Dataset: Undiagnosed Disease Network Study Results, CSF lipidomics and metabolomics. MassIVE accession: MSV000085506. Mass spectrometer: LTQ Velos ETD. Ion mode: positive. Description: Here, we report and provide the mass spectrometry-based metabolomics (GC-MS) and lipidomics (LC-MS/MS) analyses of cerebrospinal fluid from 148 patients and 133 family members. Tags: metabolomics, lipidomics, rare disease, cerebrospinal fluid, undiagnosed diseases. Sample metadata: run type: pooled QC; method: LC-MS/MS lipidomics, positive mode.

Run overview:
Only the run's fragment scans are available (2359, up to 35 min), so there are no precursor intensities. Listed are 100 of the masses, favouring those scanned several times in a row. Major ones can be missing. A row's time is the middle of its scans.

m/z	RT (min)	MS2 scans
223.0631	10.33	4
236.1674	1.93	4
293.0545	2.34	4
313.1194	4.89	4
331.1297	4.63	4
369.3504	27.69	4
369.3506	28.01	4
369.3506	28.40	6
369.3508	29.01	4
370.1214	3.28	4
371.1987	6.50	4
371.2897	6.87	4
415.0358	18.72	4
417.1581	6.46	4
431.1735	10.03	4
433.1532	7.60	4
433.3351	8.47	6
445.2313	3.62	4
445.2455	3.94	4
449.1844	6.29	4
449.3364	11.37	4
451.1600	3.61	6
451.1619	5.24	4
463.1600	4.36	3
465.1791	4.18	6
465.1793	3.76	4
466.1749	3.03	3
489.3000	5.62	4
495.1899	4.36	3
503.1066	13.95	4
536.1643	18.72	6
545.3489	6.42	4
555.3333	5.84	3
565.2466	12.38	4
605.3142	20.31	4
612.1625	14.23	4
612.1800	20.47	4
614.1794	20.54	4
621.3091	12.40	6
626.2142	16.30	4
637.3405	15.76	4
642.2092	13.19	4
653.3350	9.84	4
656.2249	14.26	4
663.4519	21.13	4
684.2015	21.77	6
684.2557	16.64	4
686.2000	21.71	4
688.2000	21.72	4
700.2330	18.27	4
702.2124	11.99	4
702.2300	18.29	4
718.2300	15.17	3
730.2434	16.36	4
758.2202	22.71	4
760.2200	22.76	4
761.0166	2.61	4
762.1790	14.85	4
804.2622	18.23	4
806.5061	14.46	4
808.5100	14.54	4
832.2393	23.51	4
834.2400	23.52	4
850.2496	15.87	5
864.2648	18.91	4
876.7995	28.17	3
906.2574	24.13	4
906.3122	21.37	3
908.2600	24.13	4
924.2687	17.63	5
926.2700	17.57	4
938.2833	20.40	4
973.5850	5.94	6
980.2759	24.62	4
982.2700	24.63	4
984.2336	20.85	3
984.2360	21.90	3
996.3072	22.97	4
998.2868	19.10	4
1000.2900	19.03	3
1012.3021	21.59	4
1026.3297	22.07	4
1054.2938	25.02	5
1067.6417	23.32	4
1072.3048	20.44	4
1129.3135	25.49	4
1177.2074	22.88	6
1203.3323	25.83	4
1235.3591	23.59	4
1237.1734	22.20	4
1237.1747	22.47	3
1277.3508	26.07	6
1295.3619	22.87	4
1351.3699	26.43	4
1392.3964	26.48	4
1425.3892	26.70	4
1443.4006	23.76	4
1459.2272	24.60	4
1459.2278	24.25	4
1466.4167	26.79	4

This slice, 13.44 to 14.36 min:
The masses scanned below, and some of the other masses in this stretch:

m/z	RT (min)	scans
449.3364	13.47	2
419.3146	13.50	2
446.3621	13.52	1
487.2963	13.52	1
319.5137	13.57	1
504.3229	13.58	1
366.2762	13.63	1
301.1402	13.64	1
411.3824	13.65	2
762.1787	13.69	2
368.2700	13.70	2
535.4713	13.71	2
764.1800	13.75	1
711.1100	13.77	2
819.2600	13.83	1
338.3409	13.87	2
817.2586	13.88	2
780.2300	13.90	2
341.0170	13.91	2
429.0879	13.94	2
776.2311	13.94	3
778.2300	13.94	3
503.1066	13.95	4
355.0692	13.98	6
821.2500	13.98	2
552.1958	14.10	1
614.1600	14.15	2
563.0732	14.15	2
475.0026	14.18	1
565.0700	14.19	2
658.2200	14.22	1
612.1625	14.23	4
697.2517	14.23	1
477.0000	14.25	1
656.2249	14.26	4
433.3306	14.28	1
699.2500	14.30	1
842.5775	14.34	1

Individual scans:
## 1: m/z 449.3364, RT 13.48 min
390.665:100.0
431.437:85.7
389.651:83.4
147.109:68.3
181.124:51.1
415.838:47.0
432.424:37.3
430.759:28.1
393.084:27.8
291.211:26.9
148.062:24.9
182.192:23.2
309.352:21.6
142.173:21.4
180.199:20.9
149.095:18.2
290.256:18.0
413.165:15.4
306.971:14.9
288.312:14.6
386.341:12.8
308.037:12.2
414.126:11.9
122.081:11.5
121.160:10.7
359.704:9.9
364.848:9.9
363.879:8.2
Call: Ion formula probably C26H45N2O4+. This scan alone may not settle the call. Much of the strong signal is not assigned to this ion.

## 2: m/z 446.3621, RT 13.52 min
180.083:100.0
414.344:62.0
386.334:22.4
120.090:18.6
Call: Composition C28H48NO3+; not identified further. This scan alone may not settle the call. Much of the strong signal is not assigned to this ion.

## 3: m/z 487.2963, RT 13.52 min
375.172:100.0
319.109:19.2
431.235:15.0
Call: [M+H]+ of C29H43O4P; best candidate, uncertain: CC(C)(C)c1cc2c(c(C(C)(C)C)c1)OP(=O)(O)Oc1c(cc(C(C)(C)C)cc1C(C)(C)C)C2. Estimated probability 0.54.
Peak formulas, by exact mass: 431.235 = C25H36O4P+ loss of C4H8; 375.172 = C21H28O4P+; 319.109 = C17H20O4P+
Ranked candidates for C29H43O4P [M+H]+: CC(C)(C)c1cc2c(c(C(C)(C)C)c1)OP(=O)(O)Oc1c(cc(C(C)(C)C)cc1C(C)(C)C)C2, p=54%; CC(C)(C)c1ccc2c(C(C)(C)C)c1Cc1c(C(C)(C)C)ccc(c1C(C)(C)C)OP(=O)(O)O2, p=4%; COP1(=O)Oc2c(cc(C(C)(C)C)cc2C(C)(C)C)-c2cc(C(C)(C)C)cc(C(C)(C)C)c2O1, p=4%; CC(C)(C)c1cc2c(c(C(C)(C)C)c1)Cc1c(cc(C(C)(C)C)cc1C(C)(C)C)OP(=O)(O)O2, p=4%; other, p=34%

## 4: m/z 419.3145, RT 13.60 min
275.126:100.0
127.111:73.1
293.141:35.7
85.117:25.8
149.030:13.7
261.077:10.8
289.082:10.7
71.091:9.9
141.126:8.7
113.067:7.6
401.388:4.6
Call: Ion formula probably C26H43O4+. This scan alone may not settle the call. Much of the strong signal is not assigned to this ion.

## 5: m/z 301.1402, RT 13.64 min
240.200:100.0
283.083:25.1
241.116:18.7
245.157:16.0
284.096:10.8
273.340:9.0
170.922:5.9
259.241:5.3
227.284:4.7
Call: Ion formula probably C16H22NaO4+. Another ion of the same compound would help confirm this.

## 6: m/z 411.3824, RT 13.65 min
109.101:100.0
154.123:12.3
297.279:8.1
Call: Composition C26H51O3+; not identified further. Estimated probability 1.00.
Peak formulas, by exact mass: 297.279 = C19H37O2+; 109.101 = C8H13+

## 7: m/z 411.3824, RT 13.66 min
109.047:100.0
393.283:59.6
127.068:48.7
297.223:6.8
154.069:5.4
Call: Composition C26H51O3+; not identified further. This scan alone may not settle the call. Much of the strong signal is not assigned to this ion.

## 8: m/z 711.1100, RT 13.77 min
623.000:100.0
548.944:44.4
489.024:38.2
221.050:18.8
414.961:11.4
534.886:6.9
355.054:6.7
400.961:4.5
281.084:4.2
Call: Likely siloxane background ion. This scan alone may not settle the call. Estimated probability 0.93.

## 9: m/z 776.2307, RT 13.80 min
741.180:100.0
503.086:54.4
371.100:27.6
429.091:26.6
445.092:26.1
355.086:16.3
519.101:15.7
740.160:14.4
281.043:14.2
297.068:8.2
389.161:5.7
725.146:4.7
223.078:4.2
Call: Likely siloxane background ion. This scan alone may not settle the call. Estimated probability 0.93.

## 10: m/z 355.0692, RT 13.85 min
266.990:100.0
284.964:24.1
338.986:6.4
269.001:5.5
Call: Likely siloxane background ion. This scan alone may not settle the call. Estimated probability 0.93.

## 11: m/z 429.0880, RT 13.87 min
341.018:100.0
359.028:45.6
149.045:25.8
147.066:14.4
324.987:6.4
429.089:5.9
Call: Likely siloxane background ion. Estimated probability 0.95.

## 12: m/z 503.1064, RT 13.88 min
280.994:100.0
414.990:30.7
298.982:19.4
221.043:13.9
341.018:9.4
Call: Likely siloxane background ion. This scan alone may not settle the call. Estimated probability 0.93.

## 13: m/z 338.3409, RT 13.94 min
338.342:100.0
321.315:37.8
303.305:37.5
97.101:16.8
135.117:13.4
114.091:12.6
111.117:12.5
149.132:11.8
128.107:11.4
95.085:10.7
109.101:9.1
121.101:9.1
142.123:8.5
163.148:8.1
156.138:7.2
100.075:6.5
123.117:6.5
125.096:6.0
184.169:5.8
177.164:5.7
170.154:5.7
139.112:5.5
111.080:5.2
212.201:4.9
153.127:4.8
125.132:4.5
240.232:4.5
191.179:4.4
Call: C22H43NO, seen as [M+H]+: FA 22:1 amide.
Peak formulas, by exact mass: 338.342 = precursor; 321.315 = C22H41O+ loss of NH3; 303.305 = C22H39+ loss of H2O + NH3; 240.232 = C15H30NO+ loss of C7H14; 212.201 = C13H26NO+; 184.169 = C11H22NO+; 177.164 = C13H21+; 170.154 = C10H20NO+; 163.148 = C12H19+; 156.138 = C9H18NO+; 153.127 = C10H17O+; 149.132 = C11H17+; 142.123 = C8H16NO+; 139.112 = C9H15O+; 135.117 = C10H15+; 128.107 = C7H14NO+; 125.132 = C9H17+; 123.117 = C9H15+; 121.101 = C9H13+; 114.091 = C6H12NO+; 111.117 = C8H15+; 109.101 = C8H13+; 97.101 = C7H13+

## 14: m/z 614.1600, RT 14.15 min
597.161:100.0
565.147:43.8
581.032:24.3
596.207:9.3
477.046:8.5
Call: Likely siloxane background ion. This scan alone may not settle the call. Estimated probability 0.93.

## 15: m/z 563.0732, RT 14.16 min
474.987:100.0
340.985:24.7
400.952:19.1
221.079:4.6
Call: Likely inorganic or metal-containing ion. This scan alone may not settle the call. Estimated probability 0.78.

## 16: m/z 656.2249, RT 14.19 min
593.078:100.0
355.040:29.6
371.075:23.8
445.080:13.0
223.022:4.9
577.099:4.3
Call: Likely siloxane background ion. This scan alone may not settle the call. Estimated probability 0.93.

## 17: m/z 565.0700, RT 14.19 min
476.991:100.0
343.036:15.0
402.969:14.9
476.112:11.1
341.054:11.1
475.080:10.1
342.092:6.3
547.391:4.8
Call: Likely siloxane background ion. This scan alone may not settle the call. Estimated probability 0.93.

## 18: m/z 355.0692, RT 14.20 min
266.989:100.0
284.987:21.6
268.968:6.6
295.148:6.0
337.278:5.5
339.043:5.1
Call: Likely siloxane background ion. This scan alone may not settle the call. Estimated probability 0.93.

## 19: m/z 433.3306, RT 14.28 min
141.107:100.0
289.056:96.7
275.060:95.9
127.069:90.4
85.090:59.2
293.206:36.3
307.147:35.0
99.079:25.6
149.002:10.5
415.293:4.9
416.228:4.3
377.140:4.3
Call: Ion formula probably C27H45O4+. This scan alone may not settle the call. Much of the strong signal is not assigned to this ion.

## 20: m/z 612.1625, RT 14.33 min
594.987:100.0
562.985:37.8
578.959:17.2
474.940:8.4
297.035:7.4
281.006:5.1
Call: Likely siloxane background ion. This scan alone may not settle the call. Estimated probability 0.93.

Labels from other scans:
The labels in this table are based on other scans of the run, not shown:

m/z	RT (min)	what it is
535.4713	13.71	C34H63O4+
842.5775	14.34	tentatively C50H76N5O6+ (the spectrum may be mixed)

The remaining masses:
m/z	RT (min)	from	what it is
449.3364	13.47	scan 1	tentatively C26H45N2O4+ (the spectrum may be mixed)
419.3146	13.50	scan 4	tentatively C26H43O4+ (the spectrum may be mixed)
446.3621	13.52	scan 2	probably C28H48NO3+ (the spectrum may be mixed)
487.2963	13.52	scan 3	tentatively CC(C)(C)c1cc2c(c(C(C)(C)C)c1)OP(=O)(O)Oc1c(cc(C(C)(C)C)cc1C(C)(C)C)C2, C29H43O4P [M+H]+, usually a lab contaminant
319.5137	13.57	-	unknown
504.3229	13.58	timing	probably [M+NH4]+ of the molecule that gives 487.2963 (C29H43O4P), usually a lab contaminant
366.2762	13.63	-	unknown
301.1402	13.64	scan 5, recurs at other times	tentatively C16H22NaO4+ (perhaps background, or a peak's tail)
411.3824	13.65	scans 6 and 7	C26H51O3+
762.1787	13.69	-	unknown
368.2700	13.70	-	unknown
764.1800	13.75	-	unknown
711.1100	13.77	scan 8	probably a siloxane background ion
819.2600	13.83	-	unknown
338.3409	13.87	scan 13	putatively FA 22:1 amide, C22H43NO [M+H]+, usually a lab contaminant
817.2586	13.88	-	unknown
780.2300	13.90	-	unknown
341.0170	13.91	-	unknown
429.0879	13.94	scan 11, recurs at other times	probably a siloxane background ion (perhaps background, or a peak's tail)
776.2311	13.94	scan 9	probably a siloxane background ion
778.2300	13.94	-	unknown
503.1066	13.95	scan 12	probably a siloxane background ion
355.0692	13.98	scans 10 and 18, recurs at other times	probably a siloxane background ion (perhaps background, or a peak's tail)
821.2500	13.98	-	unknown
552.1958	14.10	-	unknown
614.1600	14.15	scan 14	probably a siloxane background ion
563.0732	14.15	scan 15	probably an inorganic or metal-containing ion
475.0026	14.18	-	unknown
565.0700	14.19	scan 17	probably a siloxane background ion
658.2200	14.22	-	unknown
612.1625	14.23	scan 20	probably a siloxane background ion
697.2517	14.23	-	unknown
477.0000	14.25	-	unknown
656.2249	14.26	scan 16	probably a siloxane background ion
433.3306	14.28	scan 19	tentatively C27H45O4+ (the spectrum may be mixed)
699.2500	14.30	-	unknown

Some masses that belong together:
- At 13.52 min, 2 masses probably come from one molecule, tentatively CC(C)(C)c1cc2c(c(C(C)(C)C)c1)OP(=O)(O)Oc1c(cc(C(C)(C)C)cc1C(C)(C)C)C2 (C29H43O4P), usually a lab contaminant: 487.2963 [M+H]+ and 504.3229 [M+NH4]+.